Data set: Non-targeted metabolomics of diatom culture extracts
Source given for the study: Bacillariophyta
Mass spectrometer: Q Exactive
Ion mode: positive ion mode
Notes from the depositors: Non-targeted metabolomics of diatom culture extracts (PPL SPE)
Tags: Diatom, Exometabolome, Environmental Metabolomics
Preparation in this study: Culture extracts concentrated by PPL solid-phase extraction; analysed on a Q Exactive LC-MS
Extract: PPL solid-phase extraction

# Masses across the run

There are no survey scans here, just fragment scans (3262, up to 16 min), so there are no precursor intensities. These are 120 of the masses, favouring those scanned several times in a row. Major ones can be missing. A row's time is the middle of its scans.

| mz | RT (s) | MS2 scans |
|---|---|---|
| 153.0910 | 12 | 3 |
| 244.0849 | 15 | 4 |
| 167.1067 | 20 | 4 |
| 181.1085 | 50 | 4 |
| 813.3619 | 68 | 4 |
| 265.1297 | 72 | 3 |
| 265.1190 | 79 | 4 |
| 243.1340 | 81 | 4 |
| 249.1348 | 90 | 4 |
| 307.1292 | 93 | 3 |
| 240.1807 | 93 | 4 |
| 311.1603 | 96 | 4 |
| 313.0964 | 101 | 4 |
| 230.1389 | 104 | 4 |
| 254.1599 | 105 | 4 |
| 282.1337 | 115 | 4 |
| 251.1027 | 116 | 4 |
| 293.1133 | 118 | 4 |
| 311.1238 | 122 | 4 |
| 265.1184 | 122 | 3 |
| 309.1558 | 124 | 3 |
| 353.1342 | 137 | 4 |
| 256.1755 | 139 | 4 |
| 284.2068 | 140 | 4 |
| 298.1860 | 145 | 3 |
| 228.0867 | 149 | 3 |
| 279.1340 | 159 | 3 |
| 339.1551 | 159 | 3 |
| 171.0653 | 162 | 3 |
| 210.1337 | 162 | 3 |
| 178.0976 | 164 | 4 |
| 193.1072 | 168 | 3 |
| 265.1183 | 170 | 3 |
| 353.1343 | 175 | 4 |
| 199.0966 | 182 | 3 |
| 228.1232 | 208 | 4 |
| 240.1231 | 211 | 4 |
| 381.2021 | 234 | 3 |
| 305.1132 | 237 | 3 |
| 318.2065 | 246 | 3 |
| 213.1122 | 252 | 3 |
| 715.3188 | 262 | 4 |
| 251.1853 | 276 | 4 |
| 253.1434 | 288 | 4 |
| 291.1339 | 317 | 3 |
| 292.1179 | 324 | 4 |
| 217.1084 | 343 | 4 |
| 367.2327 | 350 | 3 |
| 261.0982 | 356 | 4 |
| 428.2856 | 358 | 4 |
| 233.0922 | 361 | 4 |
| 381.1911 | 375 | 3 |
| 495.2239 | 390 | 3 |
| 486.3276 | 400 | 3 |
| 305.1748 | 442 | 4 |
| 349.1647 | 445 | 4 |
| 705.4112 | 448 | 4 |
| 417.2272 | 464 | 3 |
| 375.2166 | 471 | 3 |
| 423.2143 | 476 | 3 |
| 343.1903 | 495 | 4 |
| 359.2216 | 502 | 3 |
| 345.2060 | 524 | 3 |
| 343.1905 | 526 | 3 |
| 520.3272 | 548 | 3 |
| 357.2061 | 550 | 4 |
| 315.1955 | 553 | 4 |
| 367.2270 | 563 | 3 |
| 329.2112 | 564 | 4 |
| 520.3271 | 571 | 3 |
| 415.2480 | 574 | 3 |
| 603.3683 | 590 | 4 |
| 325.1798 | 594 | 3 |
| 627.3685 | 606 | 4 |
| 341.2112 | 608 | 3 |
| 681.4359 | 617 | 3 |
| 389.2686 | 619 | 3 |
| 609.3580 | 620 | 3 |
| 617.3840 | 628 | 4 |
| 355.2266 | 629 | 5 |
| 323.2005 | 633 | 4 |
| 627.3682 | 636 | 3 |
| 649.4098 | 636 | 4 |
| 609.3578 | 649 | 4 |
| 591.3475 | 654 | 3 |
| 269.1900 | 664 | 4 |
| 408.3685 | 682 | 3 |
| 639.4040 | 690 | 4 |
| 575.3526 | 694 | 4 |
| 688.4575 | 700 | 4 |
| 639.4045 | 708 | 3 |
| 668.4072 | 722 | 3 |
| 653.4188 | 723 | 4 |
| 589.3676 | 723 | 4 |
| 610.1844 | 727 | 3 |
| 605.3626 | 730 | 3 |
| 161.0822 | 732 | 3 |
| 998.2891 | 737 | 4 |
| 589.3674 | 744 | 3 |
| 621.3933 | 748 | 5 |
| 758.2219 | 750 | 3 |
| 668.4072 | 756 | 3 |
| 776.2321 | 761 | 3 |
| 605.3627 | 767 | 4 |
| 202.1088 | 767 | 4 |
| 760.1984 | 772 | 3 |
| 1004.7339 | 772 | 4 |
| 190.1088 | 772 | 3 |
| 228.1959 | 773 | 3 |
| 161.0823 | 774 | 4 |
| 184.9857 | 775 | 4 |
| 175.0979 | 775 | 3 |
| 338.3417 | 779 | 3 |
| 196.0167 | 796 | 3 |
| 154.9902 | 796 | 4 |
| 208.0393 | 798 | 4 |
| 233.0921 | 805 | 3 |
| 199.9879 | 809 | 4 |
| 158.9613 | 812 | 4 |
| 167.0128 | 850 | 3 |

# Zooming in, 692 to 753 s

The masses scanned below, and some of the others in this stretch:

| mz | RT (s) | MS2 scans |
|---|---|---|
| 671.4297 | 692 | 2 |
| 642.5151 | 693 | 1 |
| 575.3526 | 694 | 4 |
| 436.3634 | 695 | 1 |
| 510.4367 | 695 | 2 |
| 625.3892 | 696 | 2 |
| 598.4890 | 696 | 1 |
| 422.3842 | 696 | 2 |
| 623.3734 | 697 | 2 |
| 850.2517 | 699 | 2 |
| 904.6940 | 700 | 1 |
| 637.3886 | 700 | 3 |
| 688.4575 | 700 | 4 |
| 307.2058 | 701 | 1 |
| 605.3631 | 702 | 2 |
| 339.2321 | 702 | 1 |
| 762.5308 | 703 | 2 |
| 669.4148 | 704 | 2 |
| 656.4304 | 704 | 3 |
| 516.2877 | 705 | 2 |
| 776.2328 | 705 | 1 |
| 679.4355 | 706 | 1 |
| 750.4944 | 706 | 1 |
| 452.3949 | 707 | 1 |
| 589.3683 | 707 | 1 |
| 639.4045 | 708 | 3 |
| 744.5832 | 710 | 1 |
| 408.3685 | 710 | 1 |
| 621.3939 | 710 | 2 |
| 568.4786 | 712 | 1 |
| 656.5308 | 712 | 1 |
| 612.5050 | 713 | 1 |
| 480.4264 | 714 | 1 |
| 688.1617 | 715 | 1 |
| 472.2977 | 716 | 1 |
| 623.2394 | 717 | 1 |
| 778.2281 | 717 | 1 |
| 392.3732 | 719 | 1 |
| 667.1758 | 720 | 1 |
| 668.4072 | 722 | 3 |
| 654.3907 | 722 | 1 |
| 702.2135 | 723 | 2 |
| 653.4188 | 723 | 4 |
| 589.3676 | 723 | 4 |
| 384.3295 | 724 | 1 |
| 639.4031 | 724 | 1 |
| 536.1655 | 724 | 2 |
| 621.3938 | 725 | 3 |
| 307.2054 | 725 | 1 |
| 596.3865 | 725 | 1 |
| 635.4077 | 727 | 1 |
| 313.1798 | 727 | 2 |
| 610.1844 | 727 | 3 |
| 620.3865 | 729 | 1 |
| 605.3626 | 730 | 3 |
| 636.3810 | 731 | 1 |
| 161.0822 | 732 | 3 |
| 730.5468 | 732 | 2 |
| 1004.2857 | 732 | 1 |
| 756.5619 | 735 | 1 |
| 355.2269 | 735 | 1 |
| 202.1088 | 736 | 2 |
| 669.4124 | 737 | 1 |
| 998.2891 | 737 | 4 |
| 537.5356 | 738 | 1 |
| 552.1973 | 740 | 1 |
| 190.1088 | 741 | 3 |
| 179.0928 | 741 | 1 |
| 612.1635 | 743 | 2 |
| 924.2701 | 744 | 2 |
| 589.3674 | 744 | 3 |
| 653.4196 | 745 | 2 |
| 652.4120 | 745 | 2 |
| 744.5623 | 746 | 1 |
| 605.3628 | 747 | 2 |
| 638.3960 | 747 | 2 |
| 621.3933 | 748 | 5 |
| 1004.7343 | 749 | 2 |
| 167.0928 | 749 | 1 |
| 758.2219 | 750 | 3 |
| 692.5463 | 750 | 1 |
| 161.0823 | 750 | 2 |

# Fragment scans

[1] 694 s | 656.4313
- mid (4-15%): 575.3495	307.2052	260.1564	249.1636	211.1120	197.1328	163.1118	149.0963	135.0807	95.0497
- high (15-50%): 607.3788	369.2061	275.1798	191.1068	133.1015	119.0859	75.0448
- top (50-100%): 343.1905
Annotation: Formula candidates: C42H58NO5+, score 0.58. Assuming C42H58NO5+: peaks explained: 607.3788 C41H51O4+, 369.2061 C23H29O4+, 343.1905 C21H27O4+, 307.2052 C22H27O+, 275.1798 C21H23+, 249.1636 C19H21+, 211.1120 C15H15O+, 197.1328 C15H17+, 191.1068 C12H15O2+, 163.1118 C11H15O+, 119.0859 C9H11+, 95.0497 C6H7O+, 75.0448 C3H7O2+. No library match.

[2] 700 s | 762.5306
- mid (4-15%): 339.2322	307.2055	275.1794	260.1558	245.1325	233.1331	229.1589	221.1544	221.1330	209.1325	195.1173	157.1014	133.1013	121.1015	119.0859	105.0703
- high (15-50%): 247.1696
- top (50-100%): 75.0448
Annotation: By mass alone: 157.1014 C12H13+, 119.0859 C9H11+, 105.0703 C8H9+. No confident formula. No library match.

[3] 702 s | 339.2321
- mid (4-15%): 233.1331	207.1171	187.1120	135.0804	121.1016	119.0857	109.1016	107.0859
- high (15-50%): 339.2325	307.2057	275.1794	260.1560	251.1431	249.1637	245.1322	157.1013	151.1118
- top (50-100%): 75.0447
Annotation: Mass differences fit CH4O to 307.2057. By mass alone: 157.1013 C12H13+, 151.1118 C10H15O+, 119.0857 C9H11+, 109.1016 C8H13+, 107.0859 C8H11+. No confident formula. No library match.

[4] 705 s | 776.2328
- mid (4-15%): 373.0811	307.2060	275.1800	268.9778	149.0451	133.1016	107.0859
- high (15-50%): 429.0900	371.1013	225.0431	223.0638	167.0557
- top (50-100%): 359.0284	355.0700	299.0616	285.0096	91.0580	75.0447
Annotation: Reads as siloxane background ion. (p = 0.95)

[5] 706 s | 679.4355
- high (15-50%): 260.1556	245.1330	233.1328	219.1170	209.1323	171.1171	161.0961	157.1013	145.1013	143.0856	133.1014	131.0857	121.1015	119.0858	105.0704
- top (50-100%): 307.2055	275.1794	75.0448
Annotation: By mass alone: 171.1171 C13H15+, 157.1013 C12H13+, 143.0856 C11H11+, 131.0857 C10H11+, 119.0858 C9H11+, 105.0704 C8H9+. No confident formula. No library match.

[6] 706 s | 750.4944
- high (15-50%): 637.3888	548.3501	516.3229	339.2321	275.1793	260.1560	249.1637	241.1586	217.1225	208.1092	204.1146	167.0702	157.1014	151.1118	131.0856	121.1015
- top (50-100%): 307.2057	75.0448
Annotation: By mass alone: 157.1014 C12H13+, 151.1118 C10H15O+, 131.0856 C10H11+. No confident formula. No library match.

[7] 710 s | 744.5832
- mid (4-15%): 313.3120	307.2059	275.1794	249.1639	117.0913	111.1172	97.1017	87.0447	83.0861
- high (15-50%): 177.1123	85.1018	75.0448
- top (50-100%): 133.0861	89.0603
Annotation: Ion formula probably C38H82NO12+. The call may need more than this one scan. (p = 0.70).
Assigned peaks: m/z 75.0448 C3H7O2+; m/z 83.0861 C6H11+; m/z 85.1018 C6H13+; m/z 87.0447 C4H7O2+; m/z 89.0603 C4H9O2+; m/z 97.1017 C7H13+; m/z 111.1172 C8H15+; m/z 117.0913 C6H13O2+; m/z 177.1123 C8H17O4+; m/z 249.1639 C19H21+; m/z 275.1794 C21H23+; m/z 307.2059 C22H27O+

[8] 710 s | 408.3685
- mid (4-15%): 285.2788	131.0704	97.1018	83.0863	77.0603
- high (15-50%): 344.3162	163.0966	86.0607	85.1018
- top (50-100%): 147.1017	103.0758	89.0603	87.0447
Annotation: Ion formula probably C22H50NO5+. The call may need more than this one scan. (p = 0.74).
Assigned peaks: m/z 77.0603 C3H9O2+; m/z 83.0863 C6H11+; m/z 85.1018 C6H13+; m/z 87.0447 C4H7O2+; m/z 97.1018 C7H13+; m/z 103.0758 C5H11O2+; m/z 131.0704 C6H11O3+; m/z 147.1017 C7H15O3+; m/z 163.0966 C7H15O4+; m/z 344.3162 C20H42NO3+

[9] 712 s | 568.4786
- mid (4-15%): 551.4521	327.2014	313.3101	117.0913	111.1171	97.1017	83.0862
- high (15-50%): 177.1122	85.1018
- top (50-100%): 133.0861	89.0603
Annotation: Tentatively CCCCCCCCCCCCCCCCOCCOCCOCCOCCOCCOCCOCCO or a related isomer (C30H62O8, [M+NH4]+). (p = 0.70). Class: Organooxygen compounds.
Assigned peaks: m/z 83.0862 C6H11+; m/z 85.1018 C6H13+; m/z 97.1017 C7H13+; m/z 111.1171 C8H15+; m/z 117.0913 C6H13O2+; m/z 327.2014 C14H31O8+; m/z 551.4521 C30H63O8+ (NH3 lost)

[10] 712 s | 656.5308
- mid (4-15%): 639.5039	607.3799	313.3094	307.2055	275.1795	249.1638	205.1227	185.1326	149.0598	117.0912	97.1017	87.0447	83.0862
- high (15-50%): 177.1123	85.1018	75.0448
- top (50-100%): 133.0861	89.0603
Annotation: Tentatively CCCCCCCCCCCCCCCCOCCOCCOCCOCCOCCOCCOCCOCCOCCO or a related isomer (C34H70O10, [M+NH4]+). (p = 0.63). Class: Organooxygen compounds.
Assigned peaks: m/z 75.0448 C3H7O2+; m/z 83.0862 C6H11+; m/z 85.1018 C6H13+; m/z 87.0447 C4H7O2+; m/z 97.1017 C7H13+; m/z 117.0912 C6H13O2+; m/z 149.0598 C9H9O2+; m/z 185.1326 C14H17+; m/z 205.1227 C13H17O2+; m/z 249.1638 C19H21+; m/z 275.1795 C21H23+; m/z 307.2055 C22H27O+; m/z 639.5039 C34H71O10+ (NH3 lost)

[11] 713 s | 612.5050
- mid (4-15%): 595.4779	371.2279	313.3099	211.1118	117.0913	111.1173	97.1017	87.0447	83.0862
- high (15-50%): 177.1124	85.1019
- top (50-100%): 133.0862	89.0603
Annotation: Tentatively CCCCCCCCCCCCCCCCOCCOCCOCCOCCOCCOCCOCCOCCO or a related isomer (C32H66O9, [M+NH4]+). (p = 0.53). Class: Organooxygen compounds.
Assigned peaks: m/z 83.0862 C6H11+; m/z 85.1019 C6H13+; m/z 87.0447 C4H7O2+; m/z 97.1017 C7H13+; m/z 111.1173 C8H15+; m/z 117.0913 C6H13O2+; m/z 211.1118 C15H15O+; m/z 313.3099 C20H41O2+; m/z 371.2279 C16H35O9+; m/z 595.4779 C32H67O9+ (NH3 lost)

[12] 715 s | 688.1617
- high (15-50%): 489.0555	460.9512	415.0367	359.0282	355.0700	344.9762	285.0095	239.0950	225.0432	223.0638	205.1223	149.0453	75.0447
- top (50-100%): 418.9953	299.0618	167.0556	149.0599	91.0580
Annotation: Reads as siloxane background ion. (p = 0.95)

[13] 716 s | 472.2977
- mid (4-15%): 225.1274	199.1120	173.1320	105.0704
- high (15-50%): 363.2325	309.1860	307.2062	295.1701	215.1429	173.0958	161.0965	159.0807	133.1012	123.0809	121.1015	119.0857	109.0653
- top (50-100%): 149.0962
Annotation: By mass alone: 173.0958 C12H13O+, 119.0857 C9H11+, 109.0653 C7H9O+, 105.0704 C8H9+. Formula candidates: C28H43NO3P+, score 0.14. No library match.

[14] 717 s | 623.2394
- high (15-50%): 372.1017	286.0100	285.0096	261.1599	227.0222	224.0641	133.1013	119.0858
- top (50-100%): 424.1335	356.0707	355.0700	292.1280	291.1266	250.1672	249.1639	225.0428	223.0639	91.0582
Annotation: By mass alone: 119.0858 C9H11+. No confident formula. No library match.

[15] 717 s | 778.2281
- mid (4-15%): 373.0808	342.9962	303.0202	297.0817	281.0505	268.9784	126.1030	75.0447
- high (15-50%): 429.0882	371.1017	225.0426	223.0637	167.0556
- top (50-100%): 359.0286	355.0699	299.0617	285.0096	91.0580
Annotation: Reads as siloxane background ion. (p = 0.95)

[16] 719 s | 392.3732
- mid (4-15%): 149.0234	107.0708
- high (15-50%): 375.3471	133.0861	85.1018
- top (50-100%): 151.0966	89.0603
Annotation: [M+NH4]+ of C22H46O4; probably 2-[2-(2-hexadecoxyethoxy)ethoxy]ethanol, CCCCCCCCCCCCCCCCOCCOCCOCCO or a near isomer. (p = 0.71). Class: Organooxygen compounds.
Assigned peaks: m/z 85.1018 C6H13+; m/z 107.0708 C4H11O3+; m/z 151.0966 C6H15O4+; m/z 375.3471 C22H47O4+ (NH3 lost)

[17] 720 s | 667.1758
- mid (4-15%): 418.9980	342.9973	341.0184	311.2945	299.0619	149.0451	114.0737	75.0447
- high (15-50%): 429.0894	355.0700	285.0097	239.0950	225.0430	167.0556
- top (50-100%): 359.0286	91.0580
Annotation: Reads as siloxane background ion. (p = 0.95)

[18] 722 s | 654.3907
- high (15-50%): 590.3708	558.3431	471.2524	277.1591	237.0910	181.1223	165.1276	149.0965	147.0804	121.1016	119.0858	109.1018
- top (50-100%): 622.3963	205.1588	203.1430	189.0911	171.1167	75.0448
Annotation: By mass alone: 171.1167 C13H15+, 165.1276 C11H17O+, 119.0858 C9H11+. No confident formula. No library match.

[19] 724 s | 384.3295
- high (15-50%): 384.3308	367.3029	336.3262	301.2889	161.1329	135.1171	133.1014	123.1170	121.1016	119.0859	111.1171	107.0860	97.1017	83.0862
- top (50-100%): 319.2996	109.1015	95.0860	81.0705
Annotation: Ion C23H46NOS+, likely [M+H]+ of C23H45NOS; structure open. (p = 0.85).
Assigned peaks: m/z 81.0705 C6H9+; m/z 83.0862 C6H11+; m/z 95.0860 C7H11+; m/z 97.1017 C7H13+; m/z 107.0860 C8H11+; m/z 109.1015 C8H13+; m/z 111.1171 C8H15+; m/z 119.0859 C9H11+; m/z 123.1170 C9H15+; m/z 135.1171 C10H15+; m/z 161.1329 C12H17+; m/z 301.2889 C22H37+; m/z 319.2996 C22H39O+; m/z 336.3262 C22H42NO+ (CH4S lost); m/z 367.3029 C23H43OS+ (NH3 lost); m/z 384.3308 precursor

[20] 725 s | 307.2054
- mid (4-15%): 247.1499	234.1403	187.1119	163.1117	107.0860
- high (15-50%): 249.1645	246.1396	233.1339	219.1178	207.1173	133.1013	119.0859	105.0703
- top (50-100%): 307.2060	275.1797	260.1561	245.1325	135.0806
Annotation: Ion formula probably C22H27O+. (p = 0.75).
Assigned peaks: m/z 105.0703 C8H9+; m/z 107.0860 C8H11+; m/z 119.0859 C9H11+; m/z 163.1117 C11H15O+; m/z 187.1119 C13H15O+; m/z 207.1173 C16H15+; m/z 219.1178 C17H15+ (C5H12O lost); m/z 234.1403 C18H18+•; m/z 245.1325 C19H17+; m/z 249.1645 C19H21+ (C3H6O lost); m/z 260.1561 C20H20+•; m/z 275.1797 C21H23+ (CH4O lost); m/z 307.2060 precursor

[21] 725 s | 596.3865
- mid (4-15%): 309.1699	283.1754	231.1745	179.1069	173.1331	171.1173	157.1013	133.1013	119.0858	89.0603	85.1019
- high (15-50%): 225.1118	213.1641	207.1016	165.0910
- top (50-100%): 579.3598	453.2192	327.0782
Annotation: Mass differences fit NH3 to 579.3598. By mass alone: 173.1331 C13H17+, 171.1173 C13H15+, 157.1013 C12H13+, 119.0858 C9H11+. No confident formula. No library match.

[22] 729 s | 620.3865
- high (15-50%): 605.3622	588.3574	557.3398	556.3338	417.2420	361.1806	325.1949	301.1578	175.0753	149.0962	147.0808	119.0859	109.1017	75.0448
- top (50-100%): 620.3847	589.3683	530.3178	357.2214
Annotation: By mass alone: 119.0859 C9H11+, 109.1017 C8H13+. No confident formula. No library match.

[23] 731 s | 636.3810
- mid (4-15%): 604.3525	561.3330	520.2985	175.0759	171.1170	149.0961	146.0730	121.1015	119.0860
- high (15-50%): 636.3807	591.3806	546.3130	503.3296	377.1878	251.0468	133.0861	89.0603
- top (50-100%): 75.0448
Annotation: By mass alone: 171.1170 C13H15+, 119.0860 C9H11+. No confident formula. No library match.

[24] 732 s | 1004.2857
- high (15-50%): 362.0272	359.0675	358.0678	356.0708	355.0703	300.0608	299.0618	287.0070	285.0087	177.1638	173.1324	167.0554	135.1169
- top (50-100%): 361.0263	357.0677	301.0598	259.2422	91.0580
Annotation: By mass alone: 173.1324 C13H17+, 135.1169 C10H15+. No confident formula. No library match.

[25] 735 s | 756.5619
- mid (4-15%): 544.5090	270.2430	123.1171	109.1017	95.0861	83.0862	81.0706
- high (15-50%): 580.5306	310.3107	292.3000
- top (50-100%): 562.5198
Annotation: Tentatively CCCCC=CCCCCCCCCC(O)C(=O)NC(COC1OC(C(=O)O)C(O)C(O)C1O)C(O)CCCCCCCCCC=CCCCCCC or a related isomer (C42H77NO10, [M+H]+). (p = 0.52). Class: Sphingolipids.
Possible structures for C42H77NO10 [M+H]+ (probability): CCCCC=CCCCCCCCCC(O)C(=O)NC(COC1OC(C(=O)O)C(O)C(O)C1O)C(O)CCCCCCCCCC=CCCCCCC 0.20; other 0.80
Assigned peaks: m/z 81.0706 C6H9+; m/z 83.0862 C6H11+; m/z 95.0861 C7H11+; m/z 109.1017 C8H13+; m/z 123.1171 C9H15+; m/z 270.2430 C16H32NO2+; m/z 292.3000 C20H38N+; m/z 310.3107 C20H40NO+; m/z 544.5090 C36H66NO2+; m/z 562.5198 C36H68NO3+; m/z 580.5306 C36H70NO4+

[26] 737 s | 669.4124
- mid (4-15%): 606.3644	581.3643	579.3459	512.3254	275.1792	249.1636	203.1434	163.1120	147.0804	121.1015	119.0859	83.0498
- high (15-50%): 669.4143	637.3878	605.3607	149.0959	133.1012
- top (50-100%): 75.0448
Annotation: Mass differences fit CH4O to 637.3878. By mass alone: 163.1120 C11H15O+, 147.0804 C10H11O+, 119.0859 C9H11+. No confident formula. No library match.

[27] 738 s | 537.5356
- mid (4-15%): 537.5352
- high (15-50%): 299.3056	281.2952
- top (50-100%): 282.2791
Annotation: [M+H]+ of C34H68N2O2; probably N-[2-(hexadecanoylamino)ethyl]hexadecanamide, CCCCCCCCCCCCCCCC(=O)NCCNC(=O)CCCCCCCCCCCCCCC or a near isomer. (p = 0.73). Class: Fatty Acyls.
Assigned peaks: m/z 281.2952 C18H37N2+; m/z 282.2791 C18H36NO+; m/z 299.3056 C18H39N2O+; m/z 537.5352 precursor

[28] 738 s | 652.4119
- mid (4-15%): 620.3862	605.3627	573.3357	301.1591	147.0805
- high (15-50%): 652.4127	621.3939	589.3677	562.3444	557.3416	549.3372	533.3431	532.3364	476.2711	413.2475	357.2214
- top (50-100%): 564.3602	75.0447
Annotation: Mass differences fit CH4O to 620.3862. No confident formula. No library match.

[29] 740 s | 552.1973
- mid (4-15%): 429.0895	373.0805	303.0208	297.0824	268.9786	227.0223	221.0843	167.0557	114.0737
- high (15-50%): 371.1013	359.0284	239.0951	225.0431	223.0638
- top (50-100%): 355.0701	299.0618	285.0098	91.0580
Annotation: Reads as siloxane background ion. (p = 0.95)

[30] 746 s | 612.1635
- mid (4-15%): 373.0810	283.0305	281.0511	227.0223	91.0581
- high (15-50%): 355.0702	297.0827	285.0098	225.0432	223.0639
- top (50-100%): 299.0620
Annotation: Reads as siloxane background ion. (p = 0.95)

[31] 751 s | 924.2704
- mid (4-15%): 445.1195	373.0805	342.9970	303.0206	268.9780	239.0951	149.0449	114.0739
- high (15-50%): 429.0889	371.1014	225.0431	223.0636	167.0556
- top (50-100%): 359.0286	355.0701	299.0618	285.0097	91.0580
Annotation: Reads as siloxane background ion. (p = 0.95)

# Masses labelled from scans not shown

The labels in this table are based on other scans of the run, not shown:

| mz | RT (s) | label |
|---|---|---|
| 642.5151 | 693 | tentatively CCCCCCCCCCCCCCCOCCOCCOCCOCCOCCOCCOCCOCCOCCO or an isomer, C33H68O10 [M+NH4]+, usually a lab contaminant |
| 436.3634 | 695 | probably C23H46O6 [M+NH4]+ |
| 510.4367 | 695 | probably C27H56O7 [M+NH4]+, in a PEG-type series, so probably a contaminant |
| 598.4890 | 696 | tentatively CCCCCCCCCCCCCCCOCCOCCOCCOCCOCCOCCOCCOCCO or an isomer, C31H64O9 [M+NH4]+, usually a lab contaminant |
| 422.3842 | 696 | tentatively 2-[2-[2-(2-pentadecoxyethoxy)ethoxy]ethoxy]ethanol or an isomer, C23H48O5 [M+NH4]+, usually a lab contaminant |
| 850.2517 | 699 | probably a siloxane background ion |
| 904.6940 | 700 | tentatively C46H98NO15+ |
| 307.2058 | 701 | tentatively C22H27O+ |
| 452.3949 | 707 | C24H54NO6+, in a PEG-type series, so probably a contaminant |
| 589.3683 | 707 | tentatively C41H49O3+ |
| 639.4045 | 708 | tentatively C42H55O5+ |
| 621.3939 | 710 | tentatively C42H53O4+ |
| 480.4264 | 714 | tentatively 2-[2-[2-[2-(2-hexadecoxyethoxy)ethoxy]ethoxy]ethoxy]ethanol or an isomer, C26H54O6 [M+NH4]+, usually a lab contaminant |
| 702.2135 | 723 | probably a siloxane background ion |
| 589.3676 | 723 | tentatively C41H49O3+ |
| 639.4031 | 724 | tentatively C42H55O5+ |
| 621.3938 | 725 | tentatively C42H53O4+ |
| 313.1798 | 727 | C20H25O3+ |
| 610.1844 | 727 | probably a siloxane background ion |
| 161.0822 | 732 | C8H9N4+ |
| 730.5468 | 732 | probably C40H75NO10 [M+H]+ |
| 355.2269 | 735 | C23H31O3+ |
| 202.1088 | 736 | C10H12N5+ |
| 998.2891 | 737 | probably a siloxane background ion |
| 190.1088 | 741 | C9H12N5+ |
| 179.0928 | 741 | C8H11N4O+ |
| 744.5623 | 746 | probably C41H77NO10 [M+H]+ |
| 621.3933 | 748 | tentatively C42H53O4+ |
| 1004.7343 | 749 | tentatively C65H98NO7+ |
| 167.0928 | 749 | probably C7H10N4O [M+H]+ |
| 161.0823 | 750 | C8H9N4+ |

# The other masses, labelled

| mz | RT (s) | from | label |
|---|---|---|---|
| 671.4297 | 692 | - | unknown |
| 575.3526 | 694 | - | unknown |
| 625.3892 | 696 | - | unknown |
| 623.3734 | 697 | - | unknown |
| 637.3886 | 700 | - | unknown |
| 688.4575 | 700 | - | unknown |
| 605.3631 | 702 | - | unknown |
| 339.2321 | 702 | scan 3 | unknown |
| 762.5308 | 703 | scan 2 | unknown |
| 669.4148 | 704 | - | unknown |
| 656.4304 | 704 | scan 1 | unknown |
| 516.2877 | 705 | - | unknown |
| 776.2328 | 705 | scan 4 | probably a siloxane background ion |
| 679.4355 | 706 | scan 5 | unknown |
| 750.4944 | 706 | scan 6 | unknown |
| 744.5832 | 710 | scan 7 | tentatively C38H82NO12+, in a PEG-type series, so probably a contaminant |
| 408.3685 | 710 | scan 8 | tentatively C22H50NO5+, in a PEG-type series, so probably a contaminant |
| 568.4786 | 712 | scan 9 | tentatively CCCCCCCCCCCCCCCCOCCOCCOCCOCCOCCOCCOCCO or an isomer, C30H62O8 [M+NH4]+, usually a lab contaminant |
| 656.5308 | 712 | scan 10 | tentatively CCCCCCCCCCCCCCCCOCCOCCOCCOCCOCCOCCOCCOCCOCCO or an isomer, C34H70O10 [M+NH4]+, usually a lab contaminant |
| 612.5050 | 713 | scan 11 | tentatively CCCCCCCCCCCCCCCCOCCOCCOCCOCCOCCOCCOCCOCCO or an isomer, C32H66O9 [M+NH4]+, usually a lab contaminant |
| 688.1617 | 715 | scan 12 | probably a siloxane background ion |
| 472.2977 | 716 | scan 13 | unknown |
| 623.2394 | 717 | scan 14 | unknown |
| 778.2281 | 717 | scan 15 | probably a siloxane background ion |
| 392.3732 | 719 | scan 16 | likely 2-[2-(2-hexadecoxyethoxy)ethoxy]ethanol or an isomer, C22H46O4 [M+NH4]+, usually a lab contaminant |
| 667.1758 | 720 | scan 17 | probably a siloxane background ion |
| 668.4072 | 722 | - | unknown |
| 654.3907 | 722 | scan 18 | unknown |
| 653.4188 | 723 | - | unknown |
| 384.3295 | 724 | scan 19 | probably C23H45NOS [M+H]+ |
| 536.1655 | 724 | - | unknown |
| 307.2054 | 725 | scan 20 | tentatively C22H27O+ |
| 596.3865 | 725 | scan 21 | unknown |
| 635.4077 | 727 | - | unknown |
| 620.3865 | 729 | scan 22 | unknown |
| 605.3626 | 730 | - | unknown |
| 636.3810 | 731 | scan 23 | unknown |
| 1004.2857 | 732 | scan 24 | unknown |
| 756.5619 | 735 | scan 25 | tentatively CCCCC=CCCCCCCCCC(O)C(=O)NC(COC1OC(C(=O)O)C(O)C(O)C1O)C(O)CCCCCCCCCC=CCCCCCC or an isomer, C42H77NO10 [M+H]+ |
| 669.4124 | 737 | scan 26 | unknown |
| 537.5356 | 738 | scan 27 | likely N-[2-(hexadecanoylamino)ethyl]hexadecanamide or an isomer, C34H68N2O2 [M+H]+, usually a lab contaminant |
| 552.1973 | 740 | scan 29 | probably a siloxane background ion |
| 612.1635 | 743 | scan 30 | probably a siloxane background ion |
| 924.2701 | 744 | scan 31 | probably a siloxane background ion |
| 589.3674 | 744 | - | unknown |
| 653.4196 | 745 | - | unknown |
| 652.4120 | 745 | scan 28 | unknown |
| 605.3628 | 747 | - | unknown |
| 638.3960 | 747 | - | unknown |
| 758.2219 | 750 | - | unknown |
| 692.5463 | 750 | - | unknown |